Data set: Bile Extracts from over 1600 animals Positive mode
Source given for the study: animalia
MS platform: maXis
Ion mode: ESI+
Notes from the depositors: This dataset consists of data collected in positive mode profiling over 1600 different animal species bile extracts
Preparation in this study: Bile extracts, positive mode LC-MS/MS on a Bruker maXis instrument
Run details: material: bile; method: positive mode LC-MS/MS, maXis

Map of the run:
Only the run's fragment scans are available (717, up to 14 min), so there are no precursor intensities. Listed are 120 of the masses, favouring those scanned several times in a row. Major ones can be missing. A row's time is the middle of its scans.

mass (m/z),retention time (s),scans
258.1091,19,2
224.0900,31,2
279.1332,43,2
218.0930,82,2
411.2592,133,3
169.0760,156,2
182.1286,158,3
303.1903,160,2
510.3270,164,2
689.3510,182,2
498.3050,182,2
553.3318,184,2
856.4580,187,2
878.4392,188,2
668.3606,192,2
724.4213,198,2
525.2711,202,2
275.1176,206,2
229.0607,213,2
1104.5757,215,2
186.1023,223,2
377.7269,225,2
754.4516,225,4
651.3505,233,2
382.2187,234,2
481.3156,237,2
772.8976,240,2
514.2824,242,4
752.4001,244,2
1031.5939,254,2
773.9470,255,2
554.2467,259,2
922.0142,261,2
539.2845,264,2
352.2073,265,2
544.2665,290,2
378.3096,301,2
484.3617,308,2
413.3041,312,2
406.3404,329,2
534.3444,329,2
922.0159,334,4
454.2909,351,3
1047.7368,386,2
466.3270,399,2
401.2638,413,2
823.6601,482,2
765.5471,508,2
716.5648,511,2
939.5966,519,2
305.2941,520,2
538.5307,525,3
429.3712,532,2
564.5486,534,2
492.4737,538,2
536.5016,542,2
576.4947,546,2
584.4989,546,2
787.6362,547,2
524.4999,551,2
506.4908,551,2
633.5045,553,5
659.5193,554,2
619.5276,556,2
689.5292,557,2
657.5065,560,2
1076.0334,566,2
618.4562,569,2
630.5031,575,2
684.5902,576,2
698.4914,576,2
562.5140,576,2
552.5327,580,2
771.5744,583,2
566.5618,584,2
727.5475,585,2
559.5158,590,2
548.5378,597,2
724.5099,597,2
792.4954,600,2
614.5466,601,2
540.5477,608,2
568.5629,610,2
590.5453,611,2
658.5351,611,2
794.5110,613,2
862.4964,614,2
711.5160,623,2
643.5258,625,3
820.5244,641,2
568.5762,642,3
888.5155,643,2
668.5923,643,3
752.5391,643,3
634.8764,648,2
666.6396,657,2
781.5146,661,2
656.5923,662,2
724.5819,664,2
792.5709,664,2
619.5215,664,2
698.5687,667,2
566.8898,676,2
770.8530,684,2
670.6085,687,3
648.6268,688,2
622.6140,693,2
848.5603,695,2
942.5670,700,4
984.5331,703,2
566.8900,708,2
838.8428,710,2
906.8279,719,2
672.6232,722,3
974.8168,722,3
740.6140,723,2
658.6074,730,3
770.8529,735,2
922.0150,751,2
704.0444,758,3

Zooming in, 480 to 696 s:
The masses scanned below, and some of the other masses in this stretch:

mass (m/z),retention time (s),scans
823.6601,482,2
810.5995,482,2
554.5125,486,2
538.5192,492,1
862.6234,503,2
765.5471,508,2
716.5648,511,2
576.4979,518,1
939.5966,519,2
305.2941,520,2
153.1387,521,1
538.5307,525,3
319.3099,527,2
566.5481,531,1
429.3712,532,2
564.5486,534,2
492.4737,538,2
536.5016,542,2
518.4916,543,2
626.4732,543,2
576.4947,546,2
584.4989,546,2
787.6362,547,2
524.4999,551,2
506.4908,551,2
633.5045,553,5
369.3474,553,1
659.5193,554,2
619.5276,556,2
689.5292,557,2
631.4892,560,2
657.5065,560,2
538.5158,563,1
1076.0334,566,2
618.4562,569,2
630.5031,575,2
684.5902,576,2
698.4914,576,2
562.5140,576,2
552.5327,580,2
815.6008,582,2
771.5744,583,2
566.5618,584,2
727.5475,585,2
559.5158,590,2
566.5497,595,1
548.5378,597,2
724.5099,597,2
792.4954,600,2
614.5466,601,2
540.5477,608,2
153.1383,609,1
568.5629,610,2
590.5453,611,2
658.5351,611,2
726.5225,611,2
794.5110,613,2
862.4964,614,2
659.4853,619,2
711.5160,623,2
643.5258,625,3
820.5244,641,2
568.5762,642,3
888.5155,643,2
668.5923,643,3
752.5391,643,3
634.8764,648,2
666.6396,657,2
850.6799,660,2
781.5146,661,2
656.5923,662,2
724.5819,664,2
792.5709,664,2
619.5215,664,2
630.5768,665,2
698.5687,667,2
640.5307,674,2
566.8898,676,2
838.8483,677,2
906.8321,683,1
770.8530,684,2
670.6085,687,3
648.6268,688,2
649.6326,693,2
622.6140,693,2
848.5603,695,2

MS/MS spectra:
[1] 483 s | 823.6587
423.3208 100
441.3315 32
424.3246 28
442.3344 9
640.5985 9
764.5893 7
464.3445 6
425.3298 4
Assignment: The ion is C54H88NaO4+. Class: Steroids and steroid derivatives.

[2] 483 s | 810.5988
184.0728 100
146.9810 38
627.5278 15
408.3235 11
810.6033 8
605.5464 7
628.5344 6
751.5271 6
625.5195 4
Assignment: The ion is C44H86NNaO8P+. Class: Glycerophospholipids.
Fragment ions:
- 146.9810 = C2H5NaO4P+
- 751.5271 = C41H77NaO8P+
- 810.6033 = C44H86NNaO8P+ precursor

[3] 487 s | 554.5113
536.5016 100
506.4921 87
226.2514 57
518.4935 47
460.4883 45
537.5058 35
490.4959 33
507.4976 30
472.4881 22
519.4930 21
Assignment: C34H68NO4+; most likely C34H67NO4 as [M+H]+. No structure assigned.
Fragment ions:
- 226.2514 = C15H32N+
- 460.4883 = C32H62N+
- 472.4881 = C33H62N+
- 490.4959 = C33H64NO+
- 506.4921 = C33H64NO2+
- 518.4935 = C34H64NO2+
- 536.5016 = C34H66NO3+

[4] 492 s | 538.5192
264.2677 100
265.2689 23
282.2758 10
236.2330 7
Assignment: ceramide; Cer 18:1;O2/16:0; C34H67NO3; [M+H]+. Double-bond positions are not determined.
Fragment ions:
- 264.2677 = C18H34N+
- 282.2758 = C18H36NO+

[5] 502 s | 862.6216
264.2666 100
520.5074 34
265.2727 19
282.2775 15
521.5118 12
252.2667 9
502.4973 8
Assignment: C46H87NO13, seen as [M+H]+: Hex2Cer 18:1;O2/16:0.
Fragment ions:
- 252.2667 = C17H34N+
- 264.2666 = C18H34N+
- 282.2775 = C18H36NO+
- 502.4973 = C34H64NO+
- 520.5074 = C34H66NO2+

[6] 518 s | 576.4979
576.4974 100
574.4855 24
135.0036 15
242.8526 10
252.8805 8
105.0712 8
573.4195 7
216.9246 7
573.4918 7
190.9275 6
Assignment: Best ion formula, uncertain: C36H66NO4+. Another ion of the same compound would help confirm this.

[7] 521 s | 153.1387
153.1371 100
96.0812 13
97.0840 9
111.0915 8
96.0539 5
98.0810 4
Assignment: The ion is C9H17N2+.
Fragment ions:
- 96.0812 = C6H10N+
- 111.0915 = C6H11N2+
- 153.1371 = C9H17N2+ precursor

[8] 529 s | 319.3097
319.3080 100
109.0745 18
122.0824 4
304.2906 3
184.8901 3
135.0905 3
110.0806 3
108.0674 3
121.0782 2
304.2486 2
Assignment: The ion is C21H39N2+.
Fragment ions:
- 109.0745 = C6H9N2+
- 135.0905 = C8H11N2+
- 319.3080 = C21H39N2+ precursor

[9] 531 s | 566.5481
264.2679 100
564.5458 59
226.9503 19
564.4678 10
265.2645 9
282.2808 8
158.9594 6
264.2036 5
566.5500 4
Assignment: Cer 18:1;O2/18:0, C36H71NO3, [M+H]+; ceramide by its class-specific fragments.
Fragment ions:
- 264.2679 = C18H34N+
- 566.5500 = C36H72NO3+ precursor

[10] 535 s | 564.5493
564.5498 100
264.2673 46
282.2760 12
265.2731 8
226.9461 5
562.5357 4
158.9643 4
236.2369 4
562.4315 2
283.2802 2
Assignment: Formula candidates: C40H70N+ 0.71. Top candidate: [M+H]+ of C40H69N. Under C40H70N+: assigned ions: 264.2673 C18H34N+, 236.2369 C16H30N+. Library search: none.

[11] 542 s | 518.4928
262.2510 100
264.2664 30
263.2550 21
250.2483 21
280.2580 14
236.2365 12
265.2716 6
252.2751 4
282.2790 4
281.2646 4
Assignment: A weak lead: Cer 34:2;O2, C34H65NO3, [M+H-H2O]+. A better scan would help confirm this.
Fragment ions:
- 236.2365 = C16H30N+
- 262.2510 = C18H32N+
- 264.2664 = C18H34N+
- 282.2790 = C18H36NO+

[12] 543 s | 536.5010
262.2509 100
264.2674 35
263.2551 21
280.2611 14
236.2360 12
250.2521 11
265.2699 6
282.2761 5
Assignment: Elutes with scan 11, and together they fit one molecule, C34H65NO3, as [M+H-H2O]+ there and [M+H]+ here. Fragments are those of a ceramide. Mass fits Cer 34:2;O2, C34H65NO3, as [M+H]+. Only the total of carbons and double bonds is known.
Fragment ions:
- 236.2360 = C16H30N+
- 250.2521 = C17H32N+
- 262.2509 = C18H32N+
- 264.2674 = C18H34N+
- 280.2611 = C18H34NO+
- 282.2761 = C18H36NO+

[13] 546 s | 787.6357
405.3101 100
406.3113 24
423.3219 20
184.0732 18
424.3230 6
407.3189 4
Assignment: The ion is C54H84NaO2+.

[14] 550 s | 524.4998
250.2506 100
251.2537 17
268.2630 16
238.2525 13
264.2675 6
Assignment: C33H66NO3+; most likely C33H65NO3 as [M+H]+. No structure assigned. Class: Sphingolipids.
Fragment ions:
- 238.2525 = C16H32N+
- 250.2506 = C17H32N+
- 264.2675 = C18H34N+
- 268.2630 = C17H34NO+

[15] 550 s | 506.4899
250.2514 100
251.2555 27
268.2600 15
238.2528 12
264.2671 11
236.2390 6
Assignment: Appears at about the same time as scan 14, and together they fit one molecule, C33H65NO3, as [M+H]+ there and [M+H-H2O]+ here. That would make the ion C33H64NO2+.
Fragment ions:
- 238.2528 = C16H32N+
- 250.2514 = C17H32N+
- 264.2671 = C18H34N+
- 268.2600 = C17H34NO+

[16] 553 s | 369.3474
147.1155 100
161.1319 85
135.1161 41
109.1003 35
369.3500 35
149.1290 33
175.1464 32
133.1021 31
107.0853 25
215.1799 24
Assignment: The ion is C27H45+.
Fragment ions:
- 107.0853 = C8H11+
- 109.1003 = C8H13+
- 133.1021 = C10H13+
- 135.1161 = C10H15+
- 147.1155 = C11H15+
- 161.1319 = C12H17+
- 175.1464 = C13H19+
- 215.1799 = C16H23+
- 369.3500 = C27H45+ precursor

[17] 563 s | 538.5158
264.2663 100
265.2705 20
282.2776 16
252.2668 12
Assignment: Lipid: Cer 18:1;O2/16:0 (C34H67NO3, [M+H]+).
Fragment ions:
- 252.2668 = C17H34N+
- 264.2663 = C18H34N+
- 282.2776 = C18H36NO+

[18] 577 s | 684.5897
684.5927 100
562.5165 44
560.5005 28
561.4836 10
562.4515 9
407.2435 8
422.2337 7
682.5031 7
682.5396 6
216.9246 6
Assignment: Best ion formula, uncertain: C44H78NO4+. Another ion of the same compound would help confirm this.
Fragment ions:
- 560.5005 = C36H66NO3+
- 561.4836 = C36H65O4+
- 562.5165 = C36H68NO3+
- 684.5927 = C44H78NO4+ precursor

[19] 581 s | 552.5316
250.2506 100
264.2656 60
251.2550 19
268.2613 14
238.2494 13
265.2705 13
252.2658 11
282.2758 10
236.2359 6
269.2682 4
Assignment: Fragments are those of a ceramide. Mass fits Cer 35:1;O2, C35H69NO3, as [M+H]+.
Fragment ions:
- 236.2359 = C16H30N+
- 250.2506 = C17H32N+
- 252.2658 = C17H34N+
- 264.2656 = C18H34N+
- 268.2613 = C17H34NO+
- 282.2758 = C18H36NO+

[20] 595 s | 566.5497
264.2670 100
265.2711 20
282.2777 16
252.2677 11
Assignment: Fragments are those of a ceramide. Mass fits Cer 18:1;O2/18:0, C36H71NO3, as [M+H]+.
Fragment ions:
- 252.2677 = C17H34N+
- 264.2670 = C18H34N+
- 282.2777 = C18H36NO+

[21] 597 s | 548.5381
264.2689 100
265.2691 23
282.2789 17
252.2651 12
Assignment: Appears at about the same time as scan 20, and the two masses fit one molecule, C36H71NO3, as [M+H]+ there and [M+H-H2O]+ here. ceramide; Cer 18:1;O2/18:0; C36H71NO3; [M+H-H2O]+.
Fragment ions:
- 252.2651 = C17H34N+
- 264.2689 = C18H34N+
- 282.2789 = C18H36NO+

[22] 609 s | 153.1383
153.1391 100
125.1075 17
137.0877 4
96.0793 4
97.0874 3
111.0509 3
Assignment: The ion is C9H17N2+.
Fragment ions:
- 96.0793 = C6H10N+
- 125.1075 = C7H13N2+
- 153.1391 = C9H17N2+ precursor

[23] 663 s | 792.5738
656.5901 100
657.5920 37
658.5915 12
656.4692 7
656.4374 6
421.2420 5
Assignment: C42H83NO10P+; most likely C42H82NO10P as [M+H]+. No structure assigned. A better scan would help confirm this.

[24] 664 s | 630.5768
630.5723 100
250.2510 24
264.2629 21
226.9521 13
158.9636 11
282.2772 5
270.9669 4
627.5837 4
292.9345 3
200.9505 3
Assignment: Best ion formula, uncertain: C39H77NNaO3+. A better scan would help confirm this.

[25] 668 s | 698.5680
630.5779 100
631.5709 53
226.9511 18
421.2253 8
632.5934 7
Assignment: Reads as inorganic or metal-containing ion.

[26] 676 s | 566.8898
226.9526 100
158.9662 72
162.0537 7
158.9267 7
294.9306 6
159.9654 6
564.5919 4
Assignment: Reads as salt cluster ion.

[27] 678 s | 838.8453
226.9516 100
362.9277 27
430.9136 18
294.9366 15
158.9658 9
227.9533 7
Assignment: Likely salt cluster ion: C12H8O20F6Na11+.

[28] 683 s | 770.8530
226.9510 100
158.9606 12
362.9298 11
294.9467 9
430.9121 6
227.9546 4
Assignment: Reads as salt cluster ion. A better scan would help confirm this.

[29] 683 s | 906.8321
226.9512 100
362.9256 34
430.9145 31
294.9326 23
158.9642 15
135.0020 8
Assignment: Reads as salt cluster ion. A better scan would help confirm this.

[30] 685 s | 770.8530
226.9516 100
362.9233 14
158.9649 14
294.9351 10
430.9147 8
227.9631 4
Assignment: Reads as salt cluster ion.

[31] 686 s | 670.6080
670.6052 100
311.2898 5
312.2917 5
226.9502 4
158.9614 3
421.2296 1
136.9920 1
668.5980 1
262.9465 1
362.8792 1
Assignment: Best ion formula, uncertain: C44H80NO3+. A better scan would help confirm this.

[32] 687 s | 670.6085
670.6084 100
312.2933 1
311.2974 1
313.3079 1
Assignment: Best ion formula, uncertain: C44H80NO3+. A better scan would help confirm this.

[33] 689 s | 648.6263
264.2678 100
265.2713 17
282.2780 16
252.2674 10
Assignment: Fragments are those of a ceramide. Mass fits Cer 18:1;O2/24:1, C42H81NO3, as [M+H]+.
Fragment ions:
- 252.2674 = C17H34N+
- 264.2678 = C18H34N+
- 282.2780 = C18H36NO+

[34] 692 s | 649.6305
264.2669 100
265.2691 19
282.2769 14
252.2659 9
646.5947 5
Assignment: A weak lead: Cer 42:2;O2, C42H81NO3, [M+H]+. The selected precursor is its M+1 isotope peak.

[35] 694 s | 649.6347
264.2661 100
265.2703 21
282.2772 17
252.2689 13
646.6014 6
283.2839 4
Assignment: Best ion formula, uncertain: C42H82NO3+. The selected precursor is its M+1 isotope peak.

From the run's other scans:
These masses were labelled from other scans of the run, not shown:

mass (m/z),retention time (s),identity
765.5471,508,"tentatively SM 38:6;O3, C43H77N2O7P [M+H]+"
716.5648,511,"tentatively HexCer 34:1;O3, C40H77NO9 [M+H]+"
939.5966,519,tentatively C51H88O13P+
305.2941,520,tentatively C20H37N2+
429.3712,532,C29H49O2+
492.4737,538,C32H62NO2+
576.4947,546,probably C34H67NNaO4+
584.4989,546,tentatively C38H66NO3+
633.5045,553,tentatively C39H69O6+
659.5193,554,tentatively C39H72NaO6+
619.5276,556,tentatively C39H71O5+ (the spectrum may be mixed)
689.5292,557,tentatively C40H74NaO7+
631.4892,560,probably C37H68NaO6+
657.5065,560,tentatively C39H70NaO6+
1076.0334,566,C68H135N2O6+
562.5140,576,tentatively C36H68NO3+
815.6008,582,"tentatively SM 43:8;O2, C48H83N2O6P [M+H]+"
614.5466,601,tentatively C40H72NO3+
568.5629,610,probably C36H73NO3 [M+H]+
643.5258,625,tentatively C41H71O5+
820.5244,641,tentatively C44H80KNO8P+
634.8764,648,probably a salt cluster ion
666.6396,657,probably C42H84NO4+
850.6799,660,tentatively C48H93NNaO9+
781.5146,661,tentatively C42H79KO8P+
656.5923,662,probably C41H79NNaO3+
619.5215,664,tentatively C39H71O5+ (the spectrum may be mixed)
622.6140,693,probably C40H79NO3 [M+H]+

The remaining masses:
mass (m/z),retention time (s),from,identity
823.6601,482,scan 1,C54H88NaO4+
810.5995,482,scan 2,C44H86NNaO8P+
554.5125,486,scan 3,probably C34H67NO4 [M+H]+
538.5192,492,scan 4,"Cer 18:1;O2/16:0, C34H67NO3 [M+H]+"
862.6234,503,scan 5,"putatively Hex2Cer 18:1;O2/16:0, C46H87NO13 [M+H]+"
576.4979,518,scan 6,tentatively C36H66NO4+
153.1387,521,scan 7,C9H17N2+
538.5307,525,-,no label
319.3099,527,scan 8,C21H39N2+
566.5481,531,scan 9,"Cer 18:1;O2/18:0, C36H71NO3 [M+H]+"
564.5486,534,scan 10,no label
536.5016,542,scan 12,"Cer 34:2;O2, C34H65NO3 [M+H]+"
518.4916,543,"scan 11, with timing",probably [M+H-H2O]+ of the molecule that gives 536.5016 (Cer 34:2;O2)
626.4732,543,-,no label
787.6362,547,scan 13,C54H84NaO2+
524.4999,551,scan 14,probably C33H65NO3 [M+H]+
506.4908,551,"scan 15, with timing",probably [M+H-H2O]+ of the molecule that gives 524.4999 (C33H65NO3)
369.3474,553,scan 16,C27H45+
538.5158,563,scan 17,"Cer 18:1;O2/16:0, C34H67NO3 [M+H]+"
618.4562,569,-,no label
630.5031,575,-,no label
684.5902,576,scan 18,tentatively C44H78NO4+
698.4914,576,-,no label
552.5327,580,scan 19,"Cer 35:1;O2, C35H69NO3 [M+H]+"
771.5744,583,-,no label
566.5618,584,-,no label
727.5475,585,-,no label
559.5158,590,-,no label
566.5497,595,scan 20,"Cer 18:1;O2/18:0, C36H71NO3 [M+H]+"
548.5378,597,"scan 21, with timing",probably [M+H-H2O]+ of the molecule that gives 566.5497 (Cer 18:1;O2/18:0)
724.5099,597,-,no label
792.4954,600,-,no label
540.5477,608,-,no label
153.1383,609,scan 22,C9H17N2+
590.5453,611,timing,probably [M+Na]+ of the molecule that gives 568.5629 (C36H73NO3)
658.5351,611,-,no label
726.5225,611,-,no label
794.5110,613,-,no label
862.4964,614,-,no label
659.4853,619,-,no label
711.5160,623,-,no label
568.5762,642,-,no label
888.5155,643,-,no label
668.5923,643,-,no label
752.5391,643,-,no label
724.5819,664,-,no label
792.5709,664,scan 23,probably C42H82NO10P [M+H]+
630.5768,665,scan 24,tentatively C39H77NNaO3+
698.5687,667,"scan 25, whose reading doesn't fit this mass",no label
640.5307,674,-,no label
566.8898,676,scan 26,probably a salt cluster ion
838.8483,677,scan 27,probably a salt cluster ion
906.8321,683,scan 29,probably a salt cluster ion
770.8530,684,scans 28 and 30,probably a salt cluster ion
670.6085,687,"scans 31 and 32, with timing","tentatively C44H80NO3+, though it may just be [M+Na]+ of the molecule that gives 648.6268 (Cer 18:1;O2/24:1)"
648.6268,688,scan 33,"Cer 18:1;O2/24:1, C42H81NO3 [M+H]+"
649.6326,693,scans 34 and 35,perhaps an isotope peak of C42H82NO3+
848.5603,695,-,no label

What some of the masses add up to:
- At 542 s, 2 masses probably come from one molecule, Cer 34:2;O2 (C34H65NO3): 536.5016 [M+H]+ and 518.4916 [M+H-H2O]+.
- At 551 s, 2 masses probably come from one molecule, C33H65NO3: 524.4999 [M+H]+ and 506.4908 [M+H-H2O]+.
- At 595 s, 2 masses probably come from one molecule, Cer 18:1;O2/18:0 (C36H71NO3): 566.5497 [M+H]+ and 548.5378 [M+H-H2O]+.
- At 610 s, 2 masses probably come from one molecule, C36H73NO3: 568.5629 [M+H]+ and 590.5453 [M+Na]+.